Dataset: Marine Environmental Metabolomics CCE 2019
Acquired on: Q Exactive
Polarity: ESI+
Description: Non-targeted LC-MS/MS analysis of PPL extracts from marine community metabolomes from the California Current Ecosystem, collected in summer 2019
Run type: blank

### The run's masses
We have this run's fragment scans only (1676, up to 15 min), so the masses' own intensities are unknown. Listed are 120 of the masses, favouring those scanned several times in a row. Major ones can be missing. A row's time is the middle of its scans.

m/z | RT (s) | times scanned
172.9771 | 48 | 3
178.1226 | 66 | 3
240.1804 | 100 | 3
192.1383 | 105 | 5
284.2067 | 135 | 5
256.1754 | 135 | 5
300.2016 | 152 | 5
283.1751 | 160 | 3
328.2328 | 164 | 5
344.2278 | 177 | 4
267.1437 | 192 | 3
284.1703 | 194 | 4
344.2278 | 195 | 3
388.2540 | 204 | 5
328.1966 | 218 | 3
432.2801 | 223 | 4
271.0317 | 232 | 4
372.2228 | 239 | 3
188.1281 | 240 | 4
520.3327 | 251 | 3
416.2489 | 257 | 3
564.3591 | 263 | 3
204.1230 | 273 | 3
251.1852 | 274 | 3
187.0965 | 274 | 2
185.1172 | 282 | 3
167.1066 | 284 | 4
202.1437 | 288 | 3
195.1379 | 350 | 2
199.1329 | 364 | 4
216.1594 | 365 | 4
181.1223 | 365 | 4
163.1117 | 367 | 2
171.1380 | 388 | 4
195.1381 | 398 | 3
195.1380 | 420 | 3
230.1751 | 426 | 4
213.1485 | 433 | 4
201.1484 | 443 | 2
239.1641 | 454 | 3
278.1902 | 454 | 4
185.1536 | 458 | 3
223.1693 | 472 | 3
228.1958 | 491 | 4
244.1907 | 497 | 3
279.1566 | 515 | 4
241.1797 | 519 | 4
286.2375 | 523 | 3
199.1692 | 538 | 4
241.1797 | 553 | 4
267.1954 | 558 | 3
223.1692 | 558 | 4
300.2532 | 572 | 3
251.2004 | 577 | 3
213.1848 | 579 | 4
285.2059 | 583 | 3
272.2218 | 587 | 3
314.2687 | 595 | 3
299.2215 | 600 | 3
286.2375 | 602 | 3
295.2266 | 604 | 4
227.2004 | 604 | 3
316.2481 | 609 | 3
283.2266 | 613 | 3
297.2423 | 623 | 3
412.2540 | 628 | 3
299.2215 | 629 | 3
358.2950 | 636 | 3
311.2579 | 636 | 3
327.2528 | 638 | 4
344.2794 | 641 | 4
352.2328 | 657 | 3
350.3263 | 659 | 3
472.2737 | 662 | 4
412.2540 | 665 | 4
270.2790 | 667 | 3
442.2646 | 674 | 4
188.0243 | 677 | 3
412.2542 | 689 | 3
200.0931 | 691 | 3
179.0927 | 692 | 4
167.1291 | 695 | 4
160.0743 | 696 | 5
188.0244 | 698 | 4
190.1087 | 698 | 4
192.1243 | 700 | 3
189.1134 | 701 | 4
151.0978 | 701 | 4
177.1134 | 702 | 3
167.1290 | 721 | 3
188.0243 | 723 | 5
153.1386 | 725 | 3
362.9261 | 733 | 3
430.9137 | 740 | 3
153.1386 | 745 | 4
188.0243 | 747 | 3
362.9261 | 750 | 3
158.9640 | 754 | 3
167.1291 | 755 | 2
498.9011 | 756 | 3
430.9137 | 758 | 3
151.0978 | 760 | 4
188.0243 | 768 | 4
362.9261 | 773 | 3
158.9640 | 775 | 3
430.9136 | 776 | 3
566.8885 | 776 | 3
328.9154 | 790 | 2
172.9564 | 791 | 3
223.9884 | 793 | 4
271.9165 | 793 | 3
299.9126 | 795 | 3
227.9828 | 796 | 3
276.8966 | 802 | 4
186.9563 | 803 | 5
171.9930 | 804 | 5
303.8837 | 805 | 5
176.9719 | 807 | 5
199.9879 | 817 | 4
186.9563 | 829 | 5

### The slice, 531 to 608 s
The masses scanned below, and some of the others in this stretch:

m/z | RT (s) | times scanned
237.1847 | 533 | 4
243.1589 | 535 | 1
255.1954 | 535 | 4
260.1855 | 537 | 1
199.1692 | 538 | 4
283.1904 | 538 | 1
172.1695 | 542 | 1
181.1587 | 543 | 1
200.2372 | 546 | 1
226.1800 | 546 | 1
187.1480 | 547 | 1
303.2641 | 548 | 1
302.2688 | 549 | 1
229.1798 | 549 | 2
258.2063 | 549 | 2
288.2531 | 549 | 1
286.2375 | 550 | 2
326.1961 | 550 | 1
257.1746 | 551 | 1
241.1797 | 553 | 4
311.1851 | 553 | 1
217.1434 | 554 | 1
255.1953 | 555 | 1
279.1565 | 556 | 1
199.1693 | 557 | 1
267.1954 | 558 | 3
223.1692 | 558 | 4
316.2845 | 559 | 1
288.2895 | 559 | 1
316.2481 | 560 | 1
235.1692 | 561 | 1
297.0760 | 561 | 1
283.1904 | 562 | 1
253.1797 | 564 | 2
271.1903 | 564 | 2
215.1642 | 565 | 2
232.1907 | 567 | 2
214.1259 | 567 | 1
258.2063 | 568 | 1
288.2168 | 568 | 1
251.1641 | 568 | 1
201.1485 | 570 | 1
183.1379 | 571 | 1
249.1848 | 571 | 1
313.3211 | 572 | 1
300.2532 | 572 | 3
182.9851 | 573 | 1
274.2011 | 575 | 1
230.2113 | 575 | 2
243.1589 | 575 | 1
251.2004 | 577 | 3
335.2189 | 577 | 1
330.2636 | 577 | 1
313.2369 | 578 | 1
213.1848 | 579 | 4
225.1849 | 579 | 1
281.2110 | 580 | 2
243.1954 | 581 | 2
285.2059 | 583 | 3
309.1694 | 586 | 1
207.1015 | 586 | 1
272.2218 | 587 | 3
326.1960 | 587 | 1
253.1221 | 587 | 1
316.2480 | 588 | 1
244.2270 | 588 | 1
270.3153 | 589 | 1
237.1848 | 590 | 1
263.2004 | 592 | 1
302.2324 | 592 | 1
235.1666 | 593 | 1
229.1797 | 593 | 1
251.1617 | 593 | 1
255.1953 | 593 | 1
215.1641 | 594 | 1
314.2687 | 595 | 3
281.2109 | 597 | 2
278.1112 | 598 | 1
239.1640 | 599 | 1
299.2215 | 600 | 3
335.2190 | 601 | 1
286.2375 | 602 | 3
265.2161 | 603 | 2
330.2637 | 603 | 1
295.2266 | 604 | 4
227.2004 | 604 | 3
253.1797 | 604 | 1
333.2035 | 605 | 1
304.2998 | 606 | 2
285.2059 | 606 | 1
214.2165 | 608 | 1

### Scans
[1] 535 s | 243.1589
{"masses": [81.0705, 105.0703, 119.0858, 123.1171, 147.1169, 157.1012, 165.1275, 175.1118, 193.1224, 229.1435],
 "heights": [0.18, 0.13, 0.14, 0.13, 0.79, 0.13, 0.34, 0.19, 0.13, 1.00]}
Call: A weak lead: FA 12:2;O2 methyl ester, C13H22O4, [M+H]+. (p = 0.55).
Peak formulas, by exact mass: 229.1435 = C12H21O4+ (CH2 lost) | 193.1224 = C12H17O2+ | 175.1118 = C12H15O+ | 165.1275 = C11H17O+ (C2H6O3 lost) | 157.1012 = C12H13+ | 147.1169 = C11H15+ | 123.1171 = C9H15+ (C4H8O4 lost) | 119.0858 = C9H11+ | 105.0703 = C8H9+ | 81.0705 = C6H9+ (C7H14O4 lost)

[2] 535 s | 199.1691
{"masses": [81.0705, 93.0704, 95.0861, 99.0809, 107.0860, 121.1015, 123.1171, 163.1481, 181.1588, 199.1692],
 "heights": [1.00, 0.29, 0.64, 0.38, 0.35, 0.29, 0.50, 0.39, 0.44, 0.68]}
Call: Composition C12H23O2+; not identified further. (p = 1.00).
Peak formulas, by exact mass: 199.1692 = C12H23O2+ (precursor) | 181.1588 = C12H21O+ (H2O lost) | 163.1481 = C12H19+ (2 H2O lost) | 123.1171 = C9H15+ (C3H8O2 lost) | 121.1015 = C9H13+ | 107.0860 = C8H11+ | 99.0809 = C6H11O+ (C6H12O lost) | 95.0861 = C7H11+ (C5H12O2 lost) | 93.0704 = C7H9+ | 81.0705 = C6H9+ (C6H14O2 lost)

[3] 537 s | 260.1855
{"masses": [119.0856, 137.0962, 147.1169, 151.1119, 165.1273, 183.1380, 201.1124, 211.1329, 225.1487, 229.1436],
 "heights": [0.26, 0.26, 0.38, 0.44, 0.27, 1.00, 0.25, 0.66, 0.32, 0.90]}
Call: Appears at about the same time as scan 1, and the two masses fit one molecule, C13H22O4, as [M+H]+ there and [M+NH4]+ here. The ion is then C13H26NO4+.
Peak formulas, by exact mass: 229.1436 = C12H21O4+ (CH5N lost) | 225.1487 = C13H21O3+ (H2O + NH3 lost) | 211.1329 = C12H19O3+ | 201.1124 = C10H17O4+ (C3H9N lost) | 183.1380 = C11H19O2+ (C2H7NO2 lost) | 165.1273 = C11H17O+ | 151.1119 = C10H15O+ | 147.1169 = C11H15+ | 137.0962 = C9H13O+ | 119.0856 = C9H11+

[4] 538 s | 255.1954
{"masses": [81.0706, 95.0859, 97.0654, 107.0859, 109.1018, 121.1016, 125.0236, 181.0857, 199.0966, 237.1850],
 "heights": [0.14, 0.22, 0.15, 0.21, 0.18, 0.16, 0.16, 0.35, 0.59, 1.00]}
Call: Composition C15H27O3+; not identified further. (p = 0.99).
Peak formulas, by exact mass: 237.1850 = C15H25O2+ (H2O lost) | 121.1016 = C9H13+ (C6H14O3 lost) | 109.1018 = C8H13+ (C7H14O3 lost) | 107.0859 = C8H11+ (C7H16O3 lost) | 97.0654 = C6H9O+ (C9H18O2 lost) | 95.0859 = C7H11+ (C8H16O3 lost) | 81.0706 = C6H9+ (C9H18O3 lost)
Possible structures for C15H26O3 [M+H]+ (probability): 4-hydroxybut-2-enyl undec-10-enoate, C=CCCCCCCCCC(=O)OCC=CCO: 31% | Oxacyclohexadecane-2,13-dione, O=C1CCCCCCCCCCC(=O)OCCC1: 7% | other: 62%

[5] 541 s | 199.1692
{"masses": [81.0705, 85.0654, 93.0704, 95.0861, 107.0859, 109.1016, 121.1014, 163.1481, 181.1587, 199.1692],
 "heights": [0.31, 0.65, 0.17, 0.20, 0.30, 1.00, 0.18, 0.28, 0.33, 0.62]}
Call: Composition C12H23O2+; not identified further. (p = 1.00).
Peak formulas, by exact mass: 199.1692 = C12H23O2+ (precursor) | 181.1587 = C12H21O+ (H2O lost) | 163.1481 = C12H19+ (2 H2O lost) | 121.1014 = C9H13+ | 109.1016 = C8H13+ (C4H10O2 lost) | 107.0859 = C8H11+ | 95.0861 = C7H11+ (C5H12O2 lost) | 93.0704 = C7H9+ | 85.0654 = C5H9O+ (C7H14O lost) | 81.0705 = C6H9+ (C6H14O2 lost)

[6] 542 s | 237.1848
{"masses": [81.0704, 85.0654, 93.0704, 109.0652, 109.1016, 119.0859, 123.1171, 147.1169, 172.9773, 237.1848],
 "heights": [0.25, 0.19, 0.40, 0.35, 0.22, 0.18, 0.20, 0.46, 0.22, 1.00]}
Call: Composition C15H25O2+; not identified further. (p = 1.00).
Peak formulas, by exact mass: 237.1848 = C15H25O2+ (precursor) | 147.1169 = C11H15+ (C4H10O2 lost) | 123.1171 = C9H15+ (C6H10O2 lost) | 119.0859 = C9H11+ (C6H14O2 lost) | 109.1016 = C8H13+ (C7H12O2 lost) | 109.0652 = C7H9O+ (C8H16O lost) | 93.0704 = C7H9+ (C8H16O2 lost) | 85.0654 = C5H9O+ (C10H16O lost) | 81.0704 = C6H9+ (C9H16O2 lost)

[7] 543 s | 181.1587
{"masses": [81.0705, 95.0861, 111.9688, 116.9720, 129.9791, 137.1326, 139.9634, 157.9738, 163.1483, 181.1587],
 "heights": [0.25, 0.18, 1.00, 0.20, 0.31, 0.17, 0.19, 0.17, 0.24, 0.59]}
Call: Composition C12H21O+; not identified further. Some main peaks are unassigned, so the spectrum may be mixed.

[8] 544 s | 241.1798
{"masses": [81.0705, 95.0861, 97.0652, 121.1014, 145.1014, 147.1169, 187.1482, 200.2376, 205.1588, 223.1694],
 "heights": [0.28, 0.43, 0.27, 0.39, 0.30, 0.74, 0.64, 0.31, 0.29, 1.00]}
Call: Composition C14H25O3+; not identified further. (p = 0.98).
Peak formulas, by exact mass: 223.1694 = C14H23O2+ (H2O lost) | 205.1588 = C14H21O+ (2 H2O lost) | 187.1482 = C14H19+ (3 H2O lost) | 147.1169 = C11H15+ | 145.1014 = C11H13+ | 121.1014 = C9H13+ (C5H12O3 lost) | 97.0652 = C6H9O+ (C8H16O2 lost) | 95.0861 = C7H11+ (C7H14O3 lost) | 81.0705 = C6H9+ (C8H16O3 lost)

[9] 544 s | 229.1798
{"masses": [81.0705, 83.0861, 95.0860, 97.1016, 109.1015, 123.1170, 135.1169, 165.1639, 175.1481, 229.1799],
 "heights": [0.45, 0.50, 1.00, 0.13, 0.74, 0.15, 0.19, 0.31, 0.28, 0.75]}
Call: Level 3: related to the [M+H-H2O]+ ion of Brassylic acid, O=C(O)CCCCCCCCCCCC(=O)O, with +H2 (+2.0157 Da). That gives C13H25O3+. Probably two more hydrogens (a reduced form); the site is not known. The scaffold is a hypothesis.
Peak formulas, by exact mass: 229.1799 = C13H25O3+ (precursor) | 175.1481 = C13H19+ (3 H2O lost) | 165.1639 = C12H21+ (CH2O2 + H2O lost) | 135.1169 = C10H15+ | 123.1170 = C9H15+ (C4H10O3 lost) | 109.1015 = C8H13+ (C5H12O3 lost) | 97.1016 = C7H13+ (C6H12O3 lost) | 95.0860 = C7H11+ (C6H14O3 lost) | 83.0861 = C6H11+ (C7H14O3 lost) | 81.0705 = C6H9+ (C7H16O3 lost)

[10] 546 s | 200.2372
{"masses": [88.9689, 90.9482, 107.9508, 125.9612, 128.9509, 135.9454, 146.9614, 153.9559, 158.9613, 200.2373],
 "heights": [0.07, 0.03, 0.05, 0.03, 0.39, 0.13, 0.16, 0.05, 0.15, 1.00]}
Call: Tentative composition C13H30N+. The call may need more than this one scan.

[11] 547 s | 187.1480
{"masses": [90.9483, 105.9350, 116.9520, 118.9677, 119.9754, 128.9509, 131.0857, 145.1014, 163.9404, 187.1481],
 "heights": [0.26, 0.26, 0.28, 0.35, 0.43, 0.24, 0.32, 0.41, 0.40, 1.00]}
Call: Tentative composition C14H19+. Some main peaks are unassigned, so the spectrum may be mixed.

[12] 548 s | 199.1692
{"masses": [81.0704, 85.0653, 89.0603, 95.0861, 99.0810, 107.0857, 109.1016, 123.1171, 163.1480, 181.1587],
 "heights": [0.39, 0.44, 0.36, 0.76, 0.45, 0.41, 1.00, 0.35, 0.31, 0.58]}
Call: Composition C12H23O2+; not identified further. (p = 1.00).
Peak formulas, by exact mass: 181.1587 = C12H21O+ (H2O lost) | 163.1480 = C12H19+ (2 H2O lost) | 123.1171 = C9H15+ (C3H8O2 lost) | 109.1016 = C8H13+ (C4H10O2 lost) | 107.0857 = C8H11+ | 99.0810 = C6H11O+ (C6H12O lost) | 95.0861 = C7H11+ (C5H12O2 lost) | 85.0653 = C5H9O+ (C7H14O lost) | 81.0704 = C6H9+ (C6H14O2 lost)

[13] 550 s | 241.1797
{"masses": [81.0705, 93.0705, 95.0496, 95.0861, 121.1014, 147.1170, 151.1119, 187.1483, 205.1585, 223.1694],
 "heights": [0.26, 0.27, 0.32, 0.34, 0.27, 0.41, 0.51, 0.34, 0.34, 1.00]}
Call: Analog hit: FA 18:2;O | [M+H]+ | delta -56.0626 | -C4H8. That gives C14H24O3 ([M+H]+). The formula is firmer than the structure.
Peak formulas, by exact mass: 223.1694 = C14H23O2+ (H2O lost) | 205.1585 = C14H21O+ (2 H2O lost) | 187.1483 = C14H19+ (3 H2O lost) | 151.1119 = C10H15O+ (C4H10O2 lost) | 147.1170 = C11H15+ | 121.1014 = C9H13+ (C5H12O3 lost) | 95.0861 = C7H11+ (C7H14O3 lost) | 95.0496 = C6H7O+ (C8H18O2 lost) | 93.0705 = C7H9+ (C7H16O3 lost) | 81.0705 = C6H9+ (C8H16O3 lost)

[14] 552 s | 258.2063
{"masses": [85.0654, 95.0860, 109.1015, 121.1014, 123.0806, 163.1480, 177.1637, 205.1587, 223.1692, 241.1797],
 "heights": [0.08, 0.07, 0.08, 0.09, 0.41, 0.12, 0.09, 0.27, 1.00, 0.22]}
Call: Ion C14H28NO3+, likely [M+NH4]+ of C14H24O3; structure open. (p = 0.96).
Peak formulas, by exact mass: 241.1797 = C14H25O3+ (NH3 lost) | 223.1692 = C14H23O2+ (H2O + NH3 lost) | 205.1587 = C14H21O+ (2 H2O + NH3 lost) | 177.1637 = C13H21+ | 163.1480 = C12H19+ | 123.0806 = C8H11O+ | 121.1014 = C9H13+ | 109.1015 = C8H13+ (C6H15NO3 lost) | 95.0860 = C7H11+ (C7H17NO3 lost) | 85.0654 = C5H9O+ (C9H19NO2 lost)

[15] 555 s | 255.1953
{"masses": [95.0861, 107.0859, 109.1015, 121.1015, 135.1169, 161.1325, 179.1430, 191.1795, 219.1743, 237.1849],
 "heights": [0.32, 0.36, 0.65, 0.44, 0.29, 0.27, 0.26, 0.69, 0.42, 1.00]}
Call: Composition C15H27O3+; not identified further. (p = 1.00).
Peak formulas, by exact mass: 237.1849 = C15H25O2+ (H2O lost) | 219.1743 = C15H23O+ (2 H2O lost) | 191.1795 = C14H23+ (CH2O2 + H2O lost) | 179.1430 = C12H19O+ (C3H8O2 lost) | 161.1325 = C12H17+ | 135.1169 = C10H15+ (C5H12O3 lost) | 121.1015 = C9H13+ (C6H14O3 lost) | 109.1015 = C8H13+ (C7H14O3 lost) | 107.0859 = C8H11+ (C7H16O3 lost) | 95.0861 = C7H11+ (C8H16O3 lost)

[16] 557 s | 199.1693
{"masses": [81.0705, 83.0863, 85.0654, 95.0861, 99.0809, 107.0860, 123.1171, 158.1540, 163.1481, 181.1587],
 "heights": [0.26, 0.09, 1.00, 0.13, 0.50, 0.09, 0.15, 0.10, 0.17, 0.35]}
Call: Composition C12H23O2+; not identified further. (p = 1.00).
Peak formulas, by exact mass: 181.1587 = C12H21O+ (H2O lost) | 163.1481 = C12H19+ (2 H2O lost) | 123.1171 = C9H15+ (C3H8O2 lost) | 107.0860 = C8H11+ | 99.0809 = C6H11O+ (C6H12O lost) | 95.0861 = C7H11+ (C5H12O2 lost) | 85.0654 = C5H9O+ (C7H14O lost) | 83.0863 = C6H11+ (C6H12O2 lost) | 81.0705 = C6H9+ (C6H14O2 lost)

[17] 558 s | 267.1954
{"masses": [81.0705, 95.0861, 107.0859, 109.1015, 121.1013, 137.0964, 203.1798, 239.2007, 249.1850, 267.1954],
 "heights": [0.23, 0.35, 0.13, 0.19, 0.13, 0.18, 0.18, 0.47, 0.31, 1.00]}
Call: Composition C16H27O3+; not identified further. (p = 0.99).
Peak formulas, by exact mass: 267.1954 = C16H27O3+ (precursor) | 249.1850 = C16H25O2+ (H2O lost) | 239.2007 = C15H27O2+ (CO lost) | 203.1798 = C15H23+ (CH2O2 + H2O lost) | 137.0964 = C9H13O+ (C7H14O2 lost) | 121.1013 = C9H13+ (C7H14O3 lost) | 109.1015 = C8H13+ (C8H14O3 lost) | 107.0859 = C8H11+ (C8H16O3 lost) | 95.0861 = C7H11+ (C9H16O3 lost) | 81.0705 = C6H9+ (C10H18O3 lost)

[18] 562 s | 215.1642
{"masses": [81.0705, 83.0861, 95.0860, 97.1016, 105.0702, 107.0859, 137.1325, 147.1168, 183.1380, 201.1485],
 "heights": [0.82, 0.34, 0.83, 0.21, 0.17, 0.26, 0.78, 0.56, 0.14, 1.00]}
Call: Ion C12H23O3+, likely [M+H]+ of C12H22O3; structure open. (p = 1.00).
Peak formulas, by exact mass: 201.1485 = C11H21O3+ (CH2 lost) | 183.1380 = C11H19O2+ (CH4O lost) | 147.1168 = C11H15+ | 137.1325 = C10H17+ (C2H6O3 lost) | 107.0859 = C8H11+ | 105.0702 = C8H9+ | 97.1016 = C7H13+ (C5H10O3 lost) | 95.0860 = C7H11+ (C5H12O3 lost) | 83.0861 = C6H11+ (C6H12O3 lost) | 81.0705 = C6H9+ (C6H14O3 lost)

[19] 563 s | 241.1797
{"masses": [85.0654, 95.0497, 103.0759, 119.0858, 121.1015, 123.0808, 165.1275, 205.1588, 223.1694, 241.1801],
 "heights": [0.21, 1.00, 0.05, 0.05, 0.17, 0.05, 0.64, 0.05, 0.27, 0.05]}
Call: Composition C14H25O3+; not identified further. (p = 1.00).
Peak formulas, by exact mass: 241.1801 = C14H25O3+ (precursor) | 223.1694 = C14H23O2+ (H2O lost) | 205.1588 = C14H21O+ (2 H2O lost) | 165.1275 = C11H17O+ (C3H8O2 lost) | 123.0808 = C8H11O+ (C6H14O2 lost) | 121.1015 = C9H13+ (C5H12O3 lost) | 119.0858 = C9H11+ | 103.0759 = C5H11O2+ (C9H14O lost) | 95.0497 = C6H7O+ (C8H18O2 lost) | 85.0654 = C5H9O+ (C9H16O2 lost)

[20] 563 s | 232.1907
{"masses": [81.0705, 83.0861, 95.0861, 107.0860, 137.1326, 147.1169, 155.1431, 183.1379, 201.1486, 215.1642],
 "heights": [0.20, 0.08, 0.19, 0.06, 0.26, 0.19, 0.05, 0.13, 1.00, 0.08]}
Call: Elutes with scan 18, and the two masses fit one molecule, C12H22O3, as [M+H]+ there and [M+NH4]+ here. That would make the ion C12H26NO3+.
Peak formulas, by exact mass: 215.1642 = C12H23O3+ (NH3 lost) | 201.1486 = C11H21O3+ (CH5N lost) | 183.1379 = C11H19O2+ | 155.1431 = C10H19O+ (C2H7NO2 lost) | 147.1169 = C11H15+ | 137.1326 = C10H17+ | 107.0860 = C8H11+ | 95.0861 = C7H11+ | 83.0861 = C6H11+ (C6H15NO3 lost) | 81.0705 = C6H9+

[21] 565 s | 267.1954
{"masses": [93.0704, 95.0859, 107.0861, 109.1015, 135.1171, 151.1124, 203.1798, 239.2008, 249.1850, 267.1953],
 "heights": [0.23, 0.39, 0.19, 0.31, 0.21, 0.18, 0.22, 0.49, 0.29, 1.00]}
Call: Composition C16H27O3+; not identified further. (p = 0.99).
Peak formulas, by exact mass: 267.1953 = C16H27O3+ (precursor) | 249.1850 = C16H25O2+ (H2O lost) | 239.2008 = C15H27O2+ (CO lost) | 203.1798 = C15H23+ (CH2O2 + H2O lost) | 151.1124 = C10H15O+ (C6H12O2 lost) | 135.1171 = C10H15+ (C6H12O3 lost) | 109.1015 = C8H13+ (C8H14O3 lost) | 107.0861 = C8H11+ (C8H16O3 lost) | 95.0859 = C7H11+ (C9H16O3 lost) | 93.0704 = C7H9+ (C9H18O3 lost)

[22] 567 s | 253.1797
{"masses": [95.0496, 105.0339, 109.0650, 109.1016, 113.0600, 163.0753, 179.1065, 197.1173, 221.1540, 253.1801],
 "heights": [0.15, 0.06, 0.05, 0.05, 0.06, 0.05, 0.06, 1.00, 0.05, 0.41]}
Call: Composition C15H25O3+; not identified further. (p = 1.00).
Peak formulas, by exact mass: 253.1801 = C15H25O3+ (precursor) | 221.1540 = C14H21O2+ (CH4O lost) | 197.1173 = C11H17O3+ (C4H8 lost) | 179.1065 = C11H15O2+ (C4H10O lost) | 113.0600 = C6H9O2+ (C9H16O lost) | 109.1016 = C8H13+ (C7H12O3 lost) | 109.0650 = C7H9O+ (C8H16O2 lost) | 105.0339 = C7H5O+ | 95.0496 = C6H7O+ (C9H18O2 lost)

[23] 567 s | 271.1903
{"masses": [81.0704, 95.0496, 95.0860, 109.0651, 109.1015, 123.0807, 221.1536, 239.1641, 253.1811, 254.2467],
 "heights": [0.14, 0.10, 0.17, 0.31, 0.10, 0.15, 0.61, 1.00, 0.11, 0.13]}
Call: Ion C15H27O4+, likely [M+H]+ of C15H26O4; structure open. (p = 0.96).
Peak formulas, by exact mass: 253.1811 = C15H25O3+ (H2O lost) | 239.1641 = C14H23O3+ (CH4O lost) | 221.1536 = C14H21O2+ | 123.0807 = C8H11O+ (C7H16O3 lost) | 109.1015 = C8H13+ (C7H14O4 lost) | 109.0651 = C7H9O+ (C8H18O3 lost) | 95.0860 = C7H11+ (C8H16O4 lost) | 95.0496 = C6H7O+ (C9H20O3 lost) | 81.0704 = C6H9+ (C9H18O4 lost)

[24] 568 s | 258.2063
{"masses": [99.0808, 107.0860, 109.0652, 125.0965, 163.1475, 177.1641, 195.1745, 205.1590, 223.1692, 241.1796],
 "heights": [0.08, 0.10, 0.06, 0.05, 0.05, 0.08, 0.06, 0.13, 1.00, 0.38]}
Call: Ion C14H28NO3+, likely [M+NH4]+ of C14H24O3; structure open. (p = 0.97).
Peak formulas, by exact mass: 241.1796 = C14H25O3+ (NH3 lost) | 223.1692 = C14H23O2+ (H2O + NH3 lost) | 205.1590 = C14H21O+ (2 H2O + NH3 lost) | 195.1745 = C13H23O+ (CH5NO2 lost) | 177.1641 = C13H21+ | 125.0965 = C8H13O+ (C6H15NO2 lost) | 109.0652 = C7H9O+ | 107.0860 = C8H11+ | 99.0808 = C6H11O+ (C8H17NO2 lost)

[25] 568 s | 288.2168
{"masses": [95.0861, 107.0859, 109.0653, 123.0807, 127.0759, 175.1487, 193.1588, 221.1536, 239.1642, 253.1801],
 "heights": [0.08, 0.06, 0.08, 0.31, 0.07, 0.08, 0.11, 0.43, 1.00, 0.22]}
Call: Ion C15H30NO4+, likely [M+NH4]+ of C15H26O4; structure open. (p = 0.95).
Peak formulas, by exact mass: 253.1801 = C15H25O3+ (H2O + NH3 lost) | 239.1642 = C14H23O3+ | 221.1536 = C14H21O2+ | 193.1588 = C13H21O+ | 175.1487 = C13H19+ | 127.0759 = C7H11O2+ (C8H19NO2 lost) | 123.0807 = C8H11O+ | 109.0653 = C7H9O+ | 107.0859 = C8H11+ | 95.0861 = C7H11+ (C8H19NO4 lost)

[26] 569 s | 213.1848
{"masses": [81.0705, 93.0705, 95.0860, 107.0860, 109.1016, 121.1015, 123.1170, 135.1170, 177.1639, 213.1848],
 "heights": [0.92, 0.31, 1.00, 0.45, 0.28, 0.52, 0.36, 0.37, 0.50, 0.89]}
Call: Composition C13H25O2+; not identified further. (p = 1.00).
Peak formulas, by exact mass: 213.1848 = C13H25O2+ (precursor) | 177.1639 = C13H21+ (2 H2O lost) | 135.1170 = C10H15+ | 123.1170 = C9H15+ (C4H10O2 lost) | 109.1016 = C8H13+ (C5H12O2 lost) | 107.0860 = C8H11+ | 95.0860 = C7H11+ (C6H14O2 lost) | 93.0705 = C7H9+ | 81.0705 = C6H9+ (C7H16O2 lost)

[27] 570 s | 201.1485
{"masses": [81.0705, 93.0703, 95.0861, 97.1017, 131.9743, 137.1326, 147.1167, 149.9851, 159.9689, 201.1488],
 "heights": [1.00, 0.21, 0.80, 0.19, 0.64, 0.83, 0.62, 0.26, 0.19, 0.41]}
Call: Composition C11H21O3+; not identified further. May be an in-source fragment. (p = 1.00).
Peak formulas, by exact mass: 201.1488 = C11H21O3+ (precursor) | 147.1167 = C11H15+ (3 H2O lost) | 137.1326 = C10H17+ (CH2O2 + H2O lost) | 97.1017 = C7H13+ (C4H8O3 lost) | 95.0861 = C7H11+ (C4H10O3 lost) | 93.0703 = C7H9+ | 81.0705 = C6H9+ (C5H12O3 lost)

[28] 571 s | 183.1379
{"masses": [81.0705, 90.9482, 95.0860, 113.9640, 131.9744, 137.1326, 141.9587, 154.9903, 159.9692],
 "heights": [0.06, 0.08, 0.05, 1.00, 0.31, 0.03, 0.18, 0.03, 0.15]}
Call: Tentative composition C11H19O2+. May be an in-source fragment. Some main peaks are unassigned, so the spectrum may be mixed.

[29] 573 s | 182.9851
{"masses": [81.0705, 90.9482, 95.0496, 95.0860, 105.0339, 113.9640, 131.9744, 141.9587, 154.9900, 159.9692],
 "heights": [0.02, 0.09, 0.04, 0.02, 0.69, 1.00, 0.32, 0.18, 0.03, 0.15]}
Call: Likely inorganic or metal-containing ion. (p = 0.80)

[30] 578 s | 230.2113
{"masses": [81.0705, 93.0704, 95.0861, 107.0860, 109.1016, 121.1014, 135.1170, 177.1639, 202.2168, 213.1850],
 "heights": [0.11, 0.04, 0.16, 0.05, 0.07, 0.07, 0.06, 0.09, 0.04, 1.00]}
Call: Ion C13H28NO2+, likely [M+NH4]+ of C13H24O2; structure open. (p = 0.96). Likely class: Organooxygen compounds.
Peak formulas, by exact mass: 213.1850 = C13H25O2+ (NH3 lost) | 177.1639 = C13H21+ (2 H2O + NH3 lost) | 135.1170 = C10H15+ | 121.1014 = C9H13+ | 109.1016 = C8H13+ | 107.0860 = C8H11+ | 95.0861 = C7H11+ | 81.0705 = C6H9+
Possible structures for C13H24O2 [M+NH4]+ (probability): 11-methyldodecane-2,10-dione, CC(=O)CCCCCCCC(=O)C(C)C: 8% | tridecane-2,12-dione, CC(=O)CCCCCCCCCC(C)=O: 5% | other: 87%

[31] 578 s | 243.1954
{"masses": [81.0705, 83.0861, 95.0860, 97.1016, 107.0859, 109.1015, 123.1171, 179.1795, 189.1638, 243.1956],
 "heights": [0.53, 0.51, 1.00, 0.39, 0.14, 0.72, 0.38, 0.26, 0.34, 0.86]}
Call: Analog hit: Brassylic acid | O=C(O)CCCCCCCCCCCC(=O)O | [M+H-H2O]+ | delta +16.0313 | +CH4. That gives C14H27O3+. The formula is firmer than the structure.
Peak formulas, by exact mass: 243.1956 = C14H27O3+ (precursor) | 189.1638 = C14H21+ (3 H2O lost) | 179.1795 = C13H23+ (CH2O2 + H2O lost) | 123.1171 = C9H15+ (C5H12O3 lost) | 109.1015 = C8H13+ (C6H14O3 lost) | 107.0859 = C8H11+ | 97.1016 = C7H13+ (C7H14O3 lost) | 95.0860 = C7H11+ (C7H16O3 lost) | 83.0861 = C6H11+ (C8H16O3 lost) | 81.0705 = C6H9+ (C8H18O3 lost)

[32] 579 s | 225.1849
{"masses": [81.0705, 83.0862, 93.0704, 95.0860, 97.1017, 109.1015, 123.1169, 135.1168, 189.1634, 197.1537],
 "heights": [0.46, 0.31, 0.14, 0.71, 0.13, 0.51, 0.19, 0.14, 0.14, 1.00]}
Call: Composition C14H25O2+; not identified further. (p = 1.00).
Peak formulas, by exact mass: 197.1537 = C12H21O2+ (C2H4 lost) | 189.1634 = C14H21+ (2 H2O lost) | 135.1168 = C10H15+ (C4H10O2 lost) | 123.1169 = C9H15+ (C5H10O2 lost) | 109.1015 = C8H13+ (C6H12O2 lost) | 97.1017 = C7H13+ (C7H12O2 lost) | 95.0860 = C7H11+ (C7H14O2 lost) | 93.0704 = C7H9+ (C7H16O2 lost) | 83.0862 = C6H11+ (C8H14O2 lost) | 81.0705 = C6H9+ (C8H16O2 lost)

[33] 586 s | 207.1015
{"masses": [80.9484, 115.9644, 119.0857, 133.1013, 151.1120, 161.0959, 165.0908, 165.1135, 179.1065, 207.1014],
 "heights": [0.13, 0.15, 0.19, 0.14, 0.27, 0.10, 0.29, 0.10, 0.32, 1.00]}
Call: Composition C12H15O3+; not identified further. (p = 1.00).
Peak formulas, by exact mass: 207.1014 = C12H15O3+ (precursor) | 179.1065 = C11H15O2+ (CO lost) | 165.0908 = C10H13O2+ (C2H2O lost) | 161.0959 = C11H13O+ (CH2O2 lost) | 151.1120 = C10H15O+ (C2O2 lost) | 133.1013 = C10H13+ (C2H2O3 lost) | 119.0857 = C9H11+ (C3H4O3 lost)

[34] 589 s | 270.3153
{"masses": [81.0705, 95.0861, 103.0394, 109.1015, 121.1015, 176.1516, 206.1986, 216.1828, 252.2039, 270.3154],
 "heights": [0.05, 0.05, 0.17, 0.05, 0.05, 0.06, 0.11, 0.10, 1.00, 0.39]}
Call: Tentative composition C18H40N+. The call may need more than this one scan. Some main peaks are unassigned, so the spectrum may be mixed.

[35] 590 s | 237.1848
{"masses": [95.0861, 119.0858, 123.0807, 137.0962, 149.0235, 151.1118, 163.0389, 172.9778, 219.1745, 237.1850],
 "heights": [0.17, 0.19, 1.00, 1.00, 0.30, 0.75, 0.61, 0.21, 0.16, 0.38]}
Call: Composition C15H25O2+; not identified further. (p = 1.00).
Peak formulas, by exact mass: 237.1850 = C15H25O2+ (precursor) | 219.1745 = C15H23O+ (H2O lost) | 151.1118 = C10H15O+ (C5H10O lost) | 137.0962 = C9H13O+ (C6H12O lost) | 123.0807 = C8H11O+ (C7H14O lost) | 119.0858 = C9H11+ (C6H14O2 lost) | 95.0861 = C7H11+ (C8H14O2 lost)

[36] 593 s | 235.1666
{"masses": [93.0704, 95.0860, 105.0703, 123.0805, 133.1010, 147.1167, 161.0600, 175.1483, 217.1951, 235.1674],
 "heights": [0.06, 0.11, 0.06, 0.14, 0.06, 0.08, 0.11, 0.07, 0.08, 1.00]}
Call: Ion C13H24NaO2+, likely [M+Na]+ of C13H24O2; structure open. Another ion of the same compound would help confirm this. (p = 0.84).
Peak formulas, by exact mass: 235.1674 = C13H24NaO2+ (precursor) | 175.1483 = C13H19+ | 147.1167 = C11H15+ | 133.1010 = C10H13+ | 123.0805 = C8H11O+ | 105.0703 = C8H9+ | 95.0860 = C7H11+ (C6H13NaO2 lost) | 93.0704 = C7H9+

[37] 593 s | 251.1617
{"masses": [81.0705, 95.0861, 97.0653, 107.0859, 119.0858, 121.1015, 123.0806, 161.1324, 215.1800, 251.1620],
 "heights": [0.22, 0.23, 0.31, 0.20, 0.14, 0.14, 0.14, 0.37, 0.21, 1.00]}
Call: Ion C13H24NaO3+, likely [M+Na]+ of C13H24O3; structure open. Another ion of the same compound would help confirm this. (p = 0.92).
Peak formulas, by exact mass: 251.1620 = C13H24NaO3+ (precursor) | 161.1324 = C12H17+ | 123.0806 = C8H11O+ | 121.1015 = C9H13+ | 119.0858 = C9H11+ | 107.0859 = C8H11+ | 97.0653 = C6H9O+ (C7H15NaO2 lost) | 95.0861 = C7H11+ (C6H13NaO3 lost) | 81.0705 = C6H9+ (C7H15NaO3 lost)

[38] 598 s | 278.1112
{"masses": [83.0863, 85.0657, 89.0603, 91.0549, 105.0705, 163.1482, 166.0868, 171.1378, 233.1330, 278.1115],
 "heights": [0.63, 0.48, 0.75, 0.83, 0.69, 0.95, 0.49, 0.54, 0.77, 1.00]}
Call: Fragments with one fitting formula: 166.0868 C9H12NO2+, 91.0549 C7H7+, 89.0603 C4H9O2+. Often a marker: 91.0549 (benzyl or tropylium), 89.0603 (polyethylene glycol unit); isomers are possible.

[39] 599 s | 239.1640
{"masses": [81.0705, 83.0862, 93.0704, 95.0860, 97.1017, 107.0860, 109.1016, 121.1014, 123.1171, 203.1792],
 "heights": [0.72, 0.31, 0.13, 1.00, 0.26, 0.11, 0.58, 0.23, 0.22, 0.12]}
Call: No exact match. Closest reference: Dodecanedioic acid, O=C(O)CCCCCCCCCCC(=O)O ([M+H-H2O]+ 213.1485), shifted by +26.0157 (+C2H2). Ion formula C14H23O3+. The formula is firmer than the structure.
Peak formulas, by exact mass: 123.1171 = C9H15+ (C5H8O3 lost) | 121.1014 = C9H13+ (C5H10O3 lost) | 109.1016 = C8H13+ (C6H10O3 lost) | 107.0860 = C8H11+ (C6H12O3 lost) | 97.1017 = C7H13+ (C7H10O3 lost) | 95.0860 = C7H11+ (C7H12O3 lost) | 93.0704 = C7H9+ (C7H14O3 lost) | 83.0862 = C6H11+ (C8H12O3 lost) | 81.0705 = C6H9+ (C8H14O3 lost)

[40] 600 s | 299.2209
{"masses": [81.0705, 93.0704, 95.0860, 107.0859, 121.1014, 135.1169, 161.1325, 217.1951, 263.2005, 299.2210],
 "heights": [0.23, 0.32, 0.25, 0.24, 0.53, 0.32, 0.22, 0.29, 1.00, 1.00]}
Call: Composition C17H31O4+; not identified further. (p = 1.00).
Peak formulas, by exact mass: 299.2210 = C17H31O4+ (precursor) | 263.2005 = C17H27O2+ (2 H2O lost) | 217.1951 = C16H25+ | 161.1325 = C12H17+ | 135.1169 = C10H15+ (C7H16O4 lost) | 121.1014 = C9H13+ (C8H18O4 lost) | 107.0859 = C8H11+ (C9H20O4 lost) | 95.0860 = C7H11+ | 93.0704 = C7H9+ | 81.0705 = C6H9+

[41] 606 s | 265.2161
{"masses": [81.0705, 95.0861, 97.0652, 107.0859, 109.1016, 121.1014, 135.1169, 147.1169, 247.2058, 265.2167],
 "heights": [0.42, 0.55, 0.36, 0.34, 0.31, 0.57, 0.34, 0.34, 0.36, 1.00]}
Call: Composition C17H29O2+; not identified further. (p = 0.99).
Peak formulas, by exact mass: 265.2167 = C17H29O2+ (precursor) | 247.2058 = C17H27O+ (H2O lost) | 147.1169 = C11H15+ (C6H14O2 lost) | 135.1169 = C10H15+ (C7H14O2 lost) | 121.1014 = C9H13+ (C8H16O2 lost) | 109.1016 = C8H13+ (C9H16O2 lost) | 107.0859 = C8H11+ (C9H18O2 lost) | 97.0652 = C6H9O+ (C11H20O lost) | 95.0861 = C7H11+ (C10H18O2 lost) | 81.0705 = C6H9+ (C11H20O2 lost)

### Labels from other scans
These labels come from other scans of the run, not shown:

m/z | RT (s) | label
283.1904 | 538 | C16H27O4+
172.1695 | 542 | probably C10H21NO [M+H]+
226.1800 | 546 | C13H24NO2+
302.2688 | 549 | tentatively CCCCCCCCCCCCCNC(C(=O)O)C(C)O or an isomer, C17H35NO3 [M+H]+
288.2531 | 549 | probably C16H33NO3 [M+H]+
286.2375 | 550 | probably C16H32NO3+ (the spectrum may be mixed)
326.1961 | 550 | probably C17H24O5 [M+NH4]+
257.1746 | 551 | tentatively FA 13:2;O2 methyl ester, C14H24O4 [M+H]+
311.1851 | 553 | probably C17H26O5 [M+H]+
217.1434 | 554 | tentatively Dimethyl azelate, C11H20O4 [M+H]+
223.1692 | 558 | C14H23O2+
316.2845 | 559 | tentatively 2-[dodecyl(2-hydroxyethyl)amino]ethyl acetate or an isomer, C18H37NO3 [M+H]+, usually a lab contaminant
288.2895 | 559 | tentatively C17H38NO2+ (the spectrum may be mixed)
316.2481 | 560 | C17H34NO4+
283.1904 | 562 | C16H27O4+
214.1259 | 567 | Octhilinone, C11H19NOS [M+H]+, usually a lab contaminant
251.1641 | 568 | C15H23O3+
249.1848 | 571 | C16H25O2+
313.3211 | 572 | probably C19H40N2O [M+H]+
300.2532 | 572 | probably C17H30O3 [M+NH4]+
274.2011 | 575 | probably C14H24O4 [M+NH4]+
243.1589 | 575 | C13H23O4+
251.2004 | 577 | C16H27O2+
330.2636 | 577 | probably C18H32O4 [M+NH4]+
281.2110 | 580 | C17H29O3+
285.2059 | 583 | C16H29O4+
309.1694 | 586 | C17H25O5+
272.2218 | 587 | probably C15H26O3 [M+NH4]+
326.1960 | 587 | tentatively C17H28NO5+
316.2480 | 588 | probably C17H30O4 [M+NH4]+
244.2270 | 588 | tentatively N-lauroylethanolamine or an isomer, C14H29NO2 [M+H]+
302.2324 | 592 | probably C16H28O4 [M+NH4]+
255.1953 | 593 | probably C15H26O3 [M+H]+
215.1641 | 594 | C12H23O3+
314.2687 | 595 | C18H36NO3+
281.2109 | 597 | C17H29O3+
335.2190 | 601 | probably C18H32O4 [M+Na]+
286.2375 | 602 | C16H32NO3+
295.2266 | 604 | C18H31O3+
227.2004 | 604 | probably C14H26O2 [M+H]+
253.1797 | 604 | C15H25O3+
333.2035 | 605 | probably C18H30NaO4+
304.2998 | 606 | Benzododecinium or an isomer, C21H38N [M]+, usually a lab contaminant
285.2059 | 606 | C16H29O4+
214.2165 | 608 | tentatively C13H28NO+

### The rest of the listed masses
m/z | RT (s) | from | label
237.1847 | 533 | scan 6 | C15H25O2+
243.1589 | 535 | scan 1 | tentatively FA 12:2;O2 methyl ester, C13H22O4 [M+H]+
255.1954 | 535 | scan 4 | C15H27O3+
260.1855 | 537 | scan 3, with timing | probably [M+NH4]+ of the molecule that gives 243.1589 (tentatively FA 12:2;O2 methyl ester)
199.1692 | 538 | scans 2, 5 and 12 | C12H23O2+
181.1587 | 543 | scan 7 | probably C12H21O+ (the spectrum may be mixed)
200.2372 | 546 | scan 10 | tentatively C13H30N+
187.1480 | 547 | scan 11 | tentatively C14H19+ (the spectrum may be mixed)
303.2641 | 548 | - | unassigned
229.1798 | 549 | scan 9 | C13H25O3+
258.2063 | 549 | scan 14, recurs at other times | probably C14H24O3 [M+NH4]+ (perhaps background, or a peak's tail)
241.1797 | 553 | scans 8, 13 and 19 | probably C14H24O3 [M+H]+
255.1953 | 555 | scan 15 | C15H27O3+
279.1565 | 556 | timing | probably [M+Na]+ of the molecule that gives 257.1746 (tentatively FA 13:2;O2 methyl ester)
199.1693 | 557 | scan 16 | C12H23O2+
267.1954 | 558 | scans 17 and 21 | C16H27O3+
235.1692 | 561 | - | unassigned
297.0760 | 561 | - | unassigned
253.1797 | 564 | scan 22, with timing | probably [M+H-H2O]+ of the molecule that gives 271.1903 (C15H26O4)
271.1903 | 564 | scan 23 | probably C15H26O4 [M+H]+
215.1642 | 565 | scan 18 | probably C12H22O3 [M+H]+
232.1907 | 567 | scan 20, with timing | probably [M+NH4]+ of the molecule that gives 215.1642 (C12H22O3)
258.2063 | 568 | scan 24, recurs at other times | probably C14H24O3 [M+NH4]+ (perhaps background, or a peak's tail)
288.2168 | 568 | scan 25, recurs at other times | probably C15H26O4 [M+NH4]+ (perhaps background, or a peak's tail)
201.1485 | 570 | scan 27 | C11H21O3+
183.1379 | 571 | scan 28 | tentatively C11H19O2+ (the spectrum may be mixed)
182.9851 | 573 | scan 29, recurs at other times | probably an inorganic or metal-containing ion (perhaps background, or a peak's tail)
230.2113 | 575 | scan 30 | probably C13H24O2 [M+NH4]+
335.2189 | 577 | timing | probably [M+Na]+ of the molecule that gives 330.2636 (C18H32O4)
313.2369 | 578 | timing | probably [M+H]+ of the molecule that gives 330.2636 (C18H32O4)
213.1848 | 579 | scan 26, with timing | probably [M+H]+ of the molecule that gives 230.2113 (C13H24O2)
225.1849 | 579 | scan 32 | C14H25O2+
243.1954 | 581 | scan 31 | C14H27O3+
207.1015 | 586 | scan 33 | C12H15O3+
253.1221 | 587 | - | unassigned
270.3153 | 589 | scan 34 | tentatively C18H40N+ (the spectrum may be mixed)
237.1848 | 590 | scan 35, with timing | probably [M+H-H2O]+ of the molecule that gives 272.2218 (C15H26O3)
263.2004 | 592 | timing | probably [M+H-2H2O]+ of the molecule that gives 316.2480 (C17H30O4)
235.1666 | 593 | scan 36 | probably C13H24O2 [M+Na]+
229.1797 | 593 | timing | probably [M+H]+ of the molecule that gives 251.1617 (C13H24O3)
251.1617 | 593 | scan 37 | probably C13H24O3 [M+Na]+
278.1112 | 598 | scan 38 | unassigned
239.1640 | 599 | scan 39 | C14H23O3+
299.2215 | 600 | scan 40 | C17H31O4+
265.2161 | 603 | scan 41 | C17H29O2+
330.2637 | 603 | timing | probably [M+NH4]+ of the molecule that gives 335.2190 (C18H32O4)

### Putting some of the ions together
- At 535 s, 2 masses probably come from one molecule, tentatively FA 12:2;O2 methyl ester (C13H22O4): 243.1589 [M+H]+ and 260.1855 [M+NH4]+.
- At 551 s, 2 masses probably come from one molecule, tentatively FA 13:2;O2 methyl ester (C14H24O4): 257.1746 [M+H]+ and 279.1565 [M+Na]+.
- At 564 s, 2 masses probably come from one molecule, C15H26O4: 271.1903 [M+H]+ and 253.1797 [M+H-H2O]+.
- At 565 s, 2 masses probably come from one molecule, C12H22O3: 215.1642 [M+H]+ and 232.1907 [M+NH4]+.
- At 575 s, 2 masses probably come from one molecule, C13H24O2: 230.2113 [M+NH4]+ and 213.1848 [M+H]+.
- At 577 s, 3 masses probably come from one molecule, C18H32O4: 330.2636 [M+NH4]+, 313.2369 [M+H]+ and 335.2189 [M+Na]+.
- At 587 s, 2 masses probably come from one molecule, C15H26O3: 272.2218 [M+NH4]+ and 237.1848 [M+H-H2O]+.
- At 588 s, 2 masses probably come from one molecule, C17H30O4: 316.2480 [M+NH4]+ and 263.2004 [M+H-2H2O]+.
- At 593 s, 2 masses probably come from one molecule, C13H24O3: 251.1617 [M+Na]+ and 229.1797 [M+H]+.
- At 601 s, 2 masses probably come from one molecule, C18H32O4: 335.2190 [M+Na]+ and 330.2637 [M+NH4]+.